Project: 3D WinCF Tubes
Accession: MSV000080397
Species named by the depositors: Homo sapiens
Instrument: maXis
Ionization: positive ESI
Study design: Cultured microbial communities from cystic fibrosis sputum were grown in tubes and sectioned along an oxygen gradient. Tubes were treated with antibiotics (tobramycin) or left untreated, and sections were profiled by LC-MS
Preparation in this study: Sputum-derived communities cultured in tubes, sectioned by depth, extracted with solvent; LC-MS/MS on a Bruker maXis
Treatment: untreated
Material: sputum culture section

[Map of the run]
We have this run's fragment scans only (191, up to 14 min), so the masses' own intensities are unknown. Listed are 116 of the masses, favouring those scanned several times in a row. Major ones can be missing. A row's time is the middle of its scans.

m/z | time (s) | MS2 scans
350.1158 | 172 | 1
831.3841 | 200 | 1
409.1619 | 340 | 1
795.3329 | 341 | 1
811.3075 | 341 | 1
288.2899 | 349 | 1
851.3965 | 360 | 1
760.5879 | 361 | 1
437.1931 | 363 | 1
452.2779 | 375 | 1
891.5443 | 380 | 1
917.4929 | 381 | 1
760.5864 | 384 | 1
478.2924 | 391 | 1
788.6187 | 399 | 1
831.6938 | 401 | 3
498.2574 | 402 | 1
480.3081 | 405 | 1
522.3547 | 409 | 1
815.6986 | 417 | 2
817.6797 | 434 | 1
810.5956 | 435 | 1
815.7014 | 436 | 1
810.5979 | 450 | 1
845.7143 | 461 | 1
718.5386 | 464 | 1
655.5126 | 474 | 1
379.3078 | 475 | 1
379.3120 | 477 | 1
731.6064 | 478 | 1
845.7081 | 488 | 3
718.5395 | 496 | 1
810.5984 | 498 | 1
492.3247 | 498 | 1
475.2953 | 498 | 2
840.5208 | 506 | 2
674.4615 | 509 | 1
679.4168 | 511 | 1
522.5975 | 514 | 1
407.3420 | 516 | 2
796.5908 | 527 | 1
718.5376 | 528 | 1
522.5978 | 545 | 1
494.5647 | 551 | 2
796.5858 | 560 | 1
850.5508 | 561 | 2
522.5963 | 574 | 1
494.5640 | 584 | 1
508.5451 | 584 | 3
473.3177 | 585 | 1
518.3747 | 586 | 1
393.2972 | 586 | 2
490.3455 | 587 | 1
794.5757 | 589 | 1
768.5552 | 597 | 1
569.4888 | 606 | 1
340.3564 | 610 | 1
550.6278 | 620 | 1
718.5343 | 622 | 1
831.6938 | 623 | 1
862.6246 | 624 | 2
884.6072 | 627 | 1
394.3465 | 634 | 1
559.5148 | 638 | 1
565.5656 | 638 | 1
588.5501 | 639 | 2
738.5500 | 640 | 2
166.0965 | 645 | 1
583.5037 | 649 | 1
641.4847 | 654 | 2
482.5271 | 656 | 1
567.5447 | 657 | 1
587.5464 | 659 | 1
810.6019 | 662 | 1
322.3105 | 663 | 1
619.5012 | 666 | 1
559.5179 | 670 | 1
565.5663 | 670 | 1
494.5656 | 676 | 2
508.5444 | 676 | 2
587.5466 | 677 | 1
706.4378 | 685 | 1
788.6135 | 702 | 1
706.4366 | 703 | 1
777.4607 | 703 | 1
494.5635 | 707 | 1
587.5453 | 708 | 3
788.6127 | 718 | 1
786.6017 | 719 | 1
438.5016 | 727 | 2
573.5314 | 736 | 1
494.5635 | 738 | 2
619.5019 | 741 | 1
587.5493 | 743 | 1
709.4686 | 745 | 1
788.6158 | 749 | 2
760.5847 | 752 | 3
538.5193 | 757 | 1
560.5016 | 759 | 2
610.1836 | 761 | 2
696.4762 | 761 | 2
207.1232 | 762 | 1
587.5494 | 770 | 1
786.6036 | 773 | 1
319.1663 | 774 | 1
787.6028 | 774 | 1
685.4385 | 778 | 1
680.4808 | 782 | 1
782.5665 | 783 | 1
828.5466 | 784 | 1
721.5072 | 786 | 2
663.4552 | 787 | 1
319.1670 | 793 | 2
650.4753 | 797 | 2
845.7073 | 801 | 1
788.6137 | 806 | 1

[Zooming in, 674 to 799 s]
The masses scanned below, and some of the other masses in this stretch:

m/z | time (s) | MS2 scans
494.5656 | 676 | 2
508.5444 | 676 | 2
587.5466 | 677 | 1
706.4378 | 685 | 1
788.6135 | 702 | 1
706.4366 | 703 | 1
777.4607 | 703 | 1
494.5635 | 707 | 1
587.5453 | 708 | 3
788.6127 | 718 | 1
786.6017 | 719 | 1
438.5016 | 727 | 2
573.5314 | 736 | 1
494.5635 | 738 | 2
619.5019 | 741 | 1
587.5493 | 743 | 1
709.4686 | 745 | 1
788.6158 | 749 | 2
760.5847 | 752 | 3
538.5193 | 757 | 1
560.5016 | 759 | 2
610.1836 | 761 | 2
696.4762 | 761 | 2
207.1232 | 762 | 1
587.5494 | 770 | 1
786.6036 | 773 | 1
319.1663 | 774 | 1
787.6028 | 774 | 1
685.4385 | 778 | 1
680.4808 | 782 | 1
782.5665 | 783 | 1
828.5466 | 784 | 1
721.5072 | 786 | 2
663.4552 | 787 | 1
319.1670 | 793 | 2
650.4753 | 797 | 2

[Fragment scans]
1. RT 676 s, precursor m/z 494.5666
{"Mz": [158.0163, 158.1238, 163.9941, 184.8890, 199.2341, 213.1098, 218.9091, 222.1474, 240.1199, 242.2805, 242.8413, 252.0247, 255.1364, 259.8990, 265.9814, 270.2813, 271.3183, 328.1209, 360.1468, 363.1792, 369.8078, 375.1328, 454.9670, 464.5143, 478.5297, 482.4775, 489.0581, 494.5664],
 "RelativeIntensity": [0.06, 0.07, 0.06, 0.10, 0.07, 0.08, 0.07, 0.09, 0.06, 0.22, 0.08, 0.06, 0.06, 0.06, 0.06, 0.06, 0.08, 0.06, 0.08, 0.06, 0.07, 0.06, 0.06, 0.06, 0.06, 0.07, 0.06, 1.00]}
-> Ion formula probably C34H72N+. A better scan would help confirm this.

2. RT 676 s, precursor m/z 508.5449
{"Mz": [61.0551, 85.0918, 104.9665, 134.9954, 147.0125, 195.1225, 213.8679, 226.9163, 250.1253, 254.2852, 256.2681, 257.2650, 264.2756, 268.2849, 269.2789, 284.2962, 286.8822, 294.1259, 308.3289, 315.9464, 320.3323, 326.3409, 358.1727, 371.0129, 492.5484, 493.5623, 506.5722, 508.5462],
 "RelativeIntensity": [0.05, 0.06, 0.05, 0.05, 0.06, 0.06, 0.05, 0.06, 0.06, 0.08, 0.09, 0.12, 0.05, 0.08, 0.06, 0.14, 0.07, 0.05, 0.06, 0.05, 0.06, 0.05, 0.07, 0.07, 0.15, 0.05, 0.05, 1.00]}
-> Ion formula probably C34H70NO+.

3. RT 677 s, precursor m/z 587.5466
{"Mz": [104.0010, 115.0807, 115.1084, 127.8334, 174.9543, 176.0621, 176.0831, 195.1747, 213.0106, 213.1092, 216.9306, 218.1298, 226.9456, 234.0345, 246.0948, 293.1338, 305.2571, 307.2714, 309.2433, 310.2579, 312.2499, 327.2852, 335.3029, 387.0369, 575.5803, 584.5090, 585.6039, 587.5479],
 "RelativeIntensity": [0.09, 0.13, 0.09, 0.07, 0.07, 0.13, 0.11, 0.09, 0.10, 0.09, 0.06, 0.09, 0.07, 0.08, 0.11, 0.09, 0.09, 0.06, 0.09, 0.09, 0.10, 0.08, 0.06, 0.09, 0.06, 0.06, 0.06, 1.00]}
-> Ion formula probably C36H72N2NaO2+. Another ion of the same compound would help confirm this.

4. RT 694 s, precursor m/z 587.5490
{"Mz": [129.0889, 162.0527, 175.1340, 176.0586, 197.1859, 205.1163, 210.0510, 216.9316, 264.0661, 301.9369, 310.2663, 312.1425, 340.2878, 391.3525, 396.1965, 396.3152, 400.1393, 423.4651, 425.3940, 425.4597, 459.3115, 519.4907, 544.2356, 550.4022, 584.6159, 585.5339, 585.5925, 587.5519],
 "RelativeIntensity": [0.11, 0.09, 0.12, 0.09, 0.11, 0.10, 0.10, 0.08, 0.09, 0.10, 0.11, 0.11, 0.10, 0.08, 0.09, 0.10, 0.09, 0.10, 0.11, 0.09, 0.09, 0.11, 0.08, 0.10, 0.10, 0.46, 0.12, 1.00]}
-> The ion is C36H72N2NaO2+. Another ion of the same compound would help confirm this.

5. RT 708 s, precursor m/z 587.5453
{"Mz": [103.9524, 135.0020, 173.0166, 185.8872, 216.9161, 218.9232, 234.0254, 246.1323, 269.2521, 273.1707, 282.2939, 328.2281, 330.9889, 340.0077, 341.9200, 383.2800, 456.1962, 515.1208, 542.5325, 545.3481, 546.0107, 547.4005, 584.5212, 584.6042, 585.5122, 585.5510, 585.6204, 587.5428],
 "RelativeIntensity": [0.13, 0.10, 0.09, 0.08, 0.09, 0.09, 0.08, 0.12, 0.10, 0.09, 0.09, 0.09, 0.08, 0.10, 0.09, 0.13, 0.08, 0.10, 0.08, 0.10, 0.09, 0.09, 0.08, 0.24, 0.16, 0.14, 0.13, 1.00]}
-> Ion formula probably C36H72N2NaO2+. Another ion of the same compound would help confirm this.

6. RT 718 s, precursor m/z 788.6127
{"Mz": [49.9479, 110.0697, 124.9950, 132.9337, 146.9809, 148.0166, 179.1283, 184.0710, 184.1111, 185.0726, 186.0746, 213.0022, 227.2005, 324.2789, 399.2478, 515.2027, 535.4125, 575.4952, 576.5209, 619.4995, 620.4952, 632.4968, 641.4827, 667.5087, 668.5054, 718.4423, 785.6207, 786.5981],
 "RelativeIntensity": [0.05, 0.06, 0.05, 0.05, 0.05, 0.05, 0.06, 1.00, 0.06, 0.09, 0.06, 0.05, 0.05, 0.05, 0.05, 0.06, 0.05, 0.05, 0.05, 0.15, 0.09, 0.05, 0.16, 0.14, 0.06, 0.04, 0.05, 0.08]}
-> The ion is C44H87NO8P+. Estimated probability 0.94.
Peak assignments: 179.1283 C8H19O4+; 184.1111 C13H14N+; 227.2005 C14H27O2+; 399.2478 C18H40O7P+; 535.4125 C29H60O6P+; 620.4952 C34H71NO6P+; 632.4968 C35H71NO6P+

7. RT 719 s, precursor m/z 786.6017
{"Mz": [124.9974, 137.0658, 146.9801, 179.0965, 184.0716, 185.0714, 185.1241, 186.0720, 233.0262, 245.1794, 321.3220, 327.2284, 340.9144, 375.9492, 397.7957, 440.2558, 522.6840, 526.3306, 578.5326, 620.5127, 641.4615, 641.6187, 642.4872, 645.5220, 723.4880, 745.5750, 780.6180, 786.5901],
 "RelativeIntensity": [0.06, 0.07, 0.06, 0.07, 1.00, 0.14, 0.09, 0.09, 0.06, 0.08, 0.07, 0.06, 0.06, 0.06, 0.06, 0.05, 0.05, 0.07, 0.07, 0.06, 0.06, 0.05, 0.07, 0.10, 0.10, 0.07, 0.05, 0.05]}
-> The ion is C44H85NO8P+. Estimated probability 0.96.
Peak assignments: 645.5220 C37H74O6P+; 745.5750 C42H82O8P+ (C2H3N lost); 786.5901 C44H85NO8P+ precursor

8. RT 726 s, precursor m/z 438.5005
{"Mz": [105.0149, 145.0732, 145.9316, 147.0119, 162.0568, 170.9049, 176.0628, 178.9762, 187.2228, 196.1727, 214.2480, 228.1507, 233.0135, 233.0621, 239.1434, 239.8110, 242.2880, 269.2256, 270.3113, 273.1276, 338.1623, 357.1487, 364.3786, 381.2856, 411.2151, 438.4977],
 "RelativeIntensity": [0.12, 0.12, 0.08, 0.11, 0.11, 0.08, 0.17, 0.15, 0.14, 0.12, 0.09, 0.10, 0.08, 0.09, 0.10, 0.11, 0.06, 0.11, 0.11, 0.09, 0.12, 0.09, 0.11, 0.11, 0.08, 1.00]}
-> Ion formula probably C30H64N+. A better scan would help confirm this. Much of the strong signal is not assigned to this ion.

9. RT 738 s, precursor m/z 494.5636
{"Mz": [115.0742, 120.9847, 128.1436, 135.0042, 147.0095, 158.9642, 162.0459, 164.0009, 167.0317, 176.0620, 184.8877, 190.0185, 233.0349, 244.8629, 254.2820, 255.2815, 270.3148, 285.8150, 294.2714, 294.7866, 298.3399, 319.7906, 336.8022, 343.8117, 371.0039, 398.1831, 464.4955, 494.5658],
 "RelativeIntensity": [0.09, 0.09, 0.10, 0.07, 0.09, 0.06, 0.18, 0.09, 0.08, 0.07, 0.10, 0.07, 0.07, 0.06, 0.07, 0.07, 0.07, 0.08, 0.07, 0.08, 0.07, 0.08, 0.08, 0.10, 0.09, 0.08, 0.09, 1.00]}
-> Ion formula probably C34H72N+. A better scan would help confirm this.

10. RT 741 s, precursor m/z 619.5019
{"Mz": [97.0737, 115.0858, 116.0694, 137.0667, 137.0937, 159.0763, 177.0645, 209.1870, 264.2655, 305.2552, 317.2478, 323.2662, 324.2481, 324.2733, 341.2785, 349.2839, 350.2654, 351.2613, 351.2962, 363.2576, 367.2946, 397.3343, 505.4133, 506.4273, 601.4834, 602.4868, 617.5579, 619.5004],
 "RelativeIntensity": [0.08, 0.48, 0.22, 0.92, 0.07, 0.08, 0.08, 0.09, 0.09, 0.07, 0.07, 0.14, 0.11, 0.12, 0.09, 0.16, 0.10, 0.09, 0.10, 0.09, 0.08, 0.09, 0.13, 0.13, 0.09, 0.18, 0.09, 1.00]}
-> By mass alone: 116.0694 C5H10NO2+, 115.0858 C5H11N2O+.

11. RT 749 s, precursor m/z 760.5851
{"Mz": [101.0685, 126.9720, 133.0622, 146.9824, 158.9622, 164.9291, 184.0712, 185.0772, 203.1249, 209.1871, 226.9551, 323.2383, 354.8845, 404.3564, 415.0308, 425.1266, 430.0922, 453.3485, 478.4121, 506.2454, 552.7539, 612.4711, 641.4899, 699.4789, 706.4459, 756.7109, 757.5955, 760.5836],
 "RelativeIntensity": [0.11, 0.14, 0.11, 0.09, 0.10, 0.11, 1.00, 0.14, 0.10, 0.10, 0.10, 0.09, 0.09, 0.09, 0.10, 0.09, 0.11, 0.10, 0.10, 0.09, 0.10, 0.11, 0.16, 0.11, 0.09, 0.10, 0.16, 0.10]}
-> Probably PC 34:1, C42H82NO8P, as [M+H]+. Estimated probability 0.74.
Peak assignments: 146.9824 C4H4O4P+; 323.2383 C23H31O+; 453.3485 C27H50O3P+; 612.4711 C35H67NO5P+; 641.4899 C37H70O6P+; 760.5836 C42H83NO8P+ precursor

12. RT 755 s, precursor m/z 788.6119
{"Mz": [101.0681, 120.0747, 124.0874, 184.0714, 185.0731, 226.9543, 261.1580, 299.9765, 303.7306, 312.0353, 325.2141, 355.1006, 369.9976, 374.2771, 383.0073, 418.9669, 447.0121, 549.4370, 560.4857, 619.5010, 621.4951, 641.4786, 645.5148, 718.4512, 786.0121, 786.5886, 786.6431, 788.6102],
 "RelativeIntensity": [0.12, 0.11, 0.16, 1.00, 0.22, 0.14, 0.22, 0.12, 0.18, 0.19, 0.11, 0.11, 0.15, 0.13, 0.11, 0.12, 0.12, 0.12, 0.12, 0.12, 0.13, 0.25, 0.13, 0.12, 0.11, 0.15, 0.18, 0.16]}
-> phosphatidylcholine; PC 36:1; C44H86NO8P; [M+H]+.
Peak assignments: 619.5010 C35H72O6P+; 788.6102 C44H87NO8P+ precursor

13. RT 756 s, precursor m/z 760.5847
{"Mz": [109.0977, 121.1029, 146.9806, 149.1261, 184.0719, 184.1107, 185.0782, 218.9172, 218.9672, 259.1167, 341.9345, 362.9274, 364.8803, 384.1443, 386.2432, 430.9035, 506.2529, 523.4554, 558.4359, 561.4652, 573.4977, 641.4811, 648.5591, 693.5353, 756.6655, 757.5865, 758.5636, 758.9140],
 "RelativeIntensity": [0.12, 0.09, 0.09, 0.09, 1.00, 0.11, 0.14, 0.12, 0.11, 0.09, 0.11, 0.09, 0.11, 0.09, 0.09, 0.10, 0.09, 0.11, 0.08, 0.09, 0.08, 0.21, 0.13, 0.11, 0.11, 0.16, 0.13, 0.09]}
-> Probably PC 34:1, C42H82NO8P, as [M+H]+. Estimated probability 0.74.
Peak assignments: 184.1107 C13H14N+; 218.9672 C6H4O7P+; 561.4652 C32H66O5P+; 573.4977 C34H70O4P+; 693.5353 C38H78O8P+ (C4H5N lost)

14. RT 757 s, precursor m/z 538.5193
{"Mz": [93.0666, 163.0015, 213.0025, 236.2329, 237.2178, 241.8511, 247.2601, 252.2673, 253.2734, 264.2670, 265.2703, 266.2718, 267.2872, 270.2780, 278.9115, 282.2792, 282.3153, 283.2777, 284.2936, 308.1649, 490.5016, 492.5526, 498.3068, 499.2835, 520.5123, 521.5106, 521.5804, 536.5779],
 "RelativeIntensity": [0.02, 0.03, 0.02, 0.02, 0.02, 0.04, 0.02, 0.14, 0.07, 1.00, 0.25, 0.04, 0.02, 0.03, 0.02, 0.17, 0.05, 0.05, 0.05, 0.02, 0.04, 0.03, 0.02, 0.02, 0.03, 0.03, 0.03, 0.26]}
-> Level 3: Cer 18:1;O2/16:0 | C34H67NO3 | [M+H]+.
Peak assignments: 252.2673 C17H34N+; 264.2670 C18H34N+; 282.2792 C18H36NO+; 282.3153 C19H40N+; 284.2936 C18H38NO+

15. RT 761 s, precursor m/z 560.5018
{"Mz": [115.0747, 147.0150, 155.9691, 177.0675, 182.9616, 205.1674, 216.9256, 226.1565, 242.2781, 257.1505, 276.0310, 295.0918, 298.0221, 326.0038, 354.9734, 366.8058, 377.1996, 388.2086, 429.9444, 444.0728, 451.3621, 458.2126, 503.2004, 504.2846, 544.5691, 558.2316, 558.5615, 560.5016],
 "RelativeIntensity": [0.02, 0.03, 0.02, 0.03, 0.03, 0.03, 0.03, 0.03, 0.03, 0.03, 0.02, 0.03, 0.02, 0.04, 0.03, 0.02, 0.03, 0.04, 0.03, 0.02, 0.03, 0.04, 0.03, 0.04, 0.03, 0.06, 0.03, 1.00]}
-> Appears at about the same time as scan 14, and the two masses fit one molecule, C34H67NO3, as [M+H]+ there and [M+Na]+ here. So this ion is probably C34H67NNaO3+.

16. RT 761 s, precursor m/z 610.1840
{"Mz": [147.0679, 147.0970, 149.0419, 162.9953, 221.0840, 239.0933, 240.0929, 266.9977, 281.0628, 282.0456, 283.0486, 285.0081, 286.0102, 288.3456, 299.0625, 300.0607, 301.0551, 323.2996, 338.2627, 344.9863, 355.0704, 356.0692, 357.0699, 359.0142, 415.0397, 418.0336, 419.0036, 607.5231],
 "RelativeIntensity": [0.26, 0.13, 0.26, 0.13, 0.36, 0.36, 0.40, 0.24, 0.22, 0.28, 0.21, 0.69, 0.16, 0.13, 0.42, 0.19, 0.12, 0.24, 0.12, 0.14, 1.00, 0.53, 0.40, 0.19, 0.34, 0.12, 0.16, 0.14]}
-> Reads as siloxane background ion. A better scan would help confirm this. Estimated probability 0.93.

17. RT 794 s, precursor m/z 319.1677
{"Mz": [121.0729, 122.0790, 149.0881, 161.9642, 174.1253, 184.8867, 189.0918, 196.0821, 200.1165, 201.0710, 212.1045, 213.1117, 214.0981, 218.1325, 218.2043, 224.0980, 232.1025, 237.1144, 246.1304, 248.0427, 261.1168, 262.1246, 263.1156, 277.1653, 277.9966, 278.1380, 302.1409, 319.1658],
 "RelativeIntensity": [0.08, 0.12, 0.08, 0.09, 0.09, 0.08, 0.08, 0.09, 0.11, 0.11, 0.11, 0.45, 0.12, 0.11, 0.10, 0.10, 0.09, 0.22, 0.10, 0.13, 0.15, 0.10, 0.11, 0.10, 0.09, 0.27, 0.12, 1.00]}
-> Losses from the precursor: NH3 to 302.1409.

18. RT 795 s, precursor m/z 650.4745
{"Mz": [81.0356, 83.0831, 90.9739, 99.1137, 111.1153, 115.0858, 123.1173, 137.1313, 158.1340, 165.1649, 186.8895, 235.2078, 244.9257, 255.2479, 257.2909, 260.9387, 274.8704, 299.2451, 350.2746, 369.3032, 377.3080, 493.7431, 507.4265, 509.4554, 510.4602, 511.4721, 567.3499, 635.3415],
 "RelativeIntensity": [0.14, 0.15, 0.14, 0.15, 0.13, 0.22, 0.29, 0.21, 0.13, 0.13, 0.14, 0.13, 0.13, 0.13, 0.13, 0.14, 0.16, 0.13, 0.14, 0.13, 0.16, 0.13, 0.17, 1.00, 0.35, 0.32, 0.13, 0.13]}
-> Fragments are those of a phosphatidylethanolamine. Mass fits PE 29:0, C34H68NO8P, as [M+H]+. Only the total of carbons and double bonds is known.
Peak assignments: 111.1153 C8H15+; 123.1173 C9H15+; 137.1313 C10H17+; 509.4554 C32H61O4+; 511.4721 C32H63O4+

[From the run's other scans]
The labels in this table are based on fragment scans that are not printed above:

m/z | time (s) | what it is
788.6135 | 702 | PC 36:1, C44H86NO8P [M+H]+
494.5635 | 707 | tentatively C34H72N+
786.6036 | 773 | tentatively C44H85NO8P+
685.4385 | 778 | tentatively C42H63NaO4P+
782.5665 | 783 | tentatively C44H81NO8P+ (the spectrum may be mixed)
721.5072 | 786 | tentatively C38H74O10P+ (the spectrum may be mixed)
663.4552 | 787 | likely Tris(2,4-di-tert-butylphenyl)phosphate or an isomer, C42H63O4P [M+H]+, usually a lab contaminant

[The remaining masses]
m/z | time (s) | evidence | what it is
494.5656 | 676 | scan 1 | tentatively C34H72N+
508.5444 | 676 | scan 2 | tentatively C34H70NO+
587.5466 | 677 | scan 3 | tentatively C36H72N2NaO2+
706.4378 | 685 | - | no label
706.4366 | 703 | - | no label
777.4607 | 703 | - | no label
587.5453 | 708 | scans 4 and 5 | probably C36H72N2NaO2+
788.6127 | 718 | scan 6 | C44H87NO8P+
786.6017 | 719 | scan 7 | C44H85NO8P+
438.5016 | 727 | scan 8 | tentatively C30H64N+ (the spectrum may be mixed)
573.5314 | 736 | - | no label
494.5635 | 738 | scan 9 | tentatively C34H72N+
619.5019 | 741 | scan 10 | no label
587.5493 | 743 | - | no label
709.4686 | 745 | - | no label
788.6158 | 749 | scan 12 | PC 36:1, C44H86NO8P [M+H]+
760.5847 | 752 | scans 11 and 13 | likely PC 34:1, C42H82NO8P [M+H]+
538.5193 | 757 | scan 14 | Cer 18:1;O2/16:0, C34H67NO3 [M+H]+
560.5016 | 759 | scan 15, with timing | probably [M+Na]+ of the molecule that gives 538.5193 (Cer 18:1;O2/16:0)
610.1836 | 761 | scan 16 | probably a siloxane background ion
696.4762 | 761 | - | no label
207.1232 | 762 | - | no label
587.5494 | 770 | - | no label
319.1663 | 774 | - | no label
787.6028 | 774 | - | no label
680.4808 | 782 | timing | probably [M+NH4]+ of the molecule that gives 663.4552 (likely Tris(2,4-di-tert-butylphenyl)phosphate or an isomer), usually a lab contaminant
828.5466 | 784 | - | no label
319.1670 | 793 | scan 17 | no label
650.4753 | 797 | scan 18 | PE 29:0, C34H68NO8P [M+H]+

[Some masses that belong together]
- At 757 s, 2 masses probably come from one molecule, Cer 18:1;O2/16:0 (C34H67NO3): 538.5193 [M+H]+ and 560.5016 [M+Na]+.
- At 787 s, 2 masses probably come from one molecule, likely Tris(2,4-di-tert-butylphenyl)phosphate or an isomer (C42H63O4P), usually a lab contaminant: 663.4552 [M+H]+ and 680.4808 [M+NH4]+.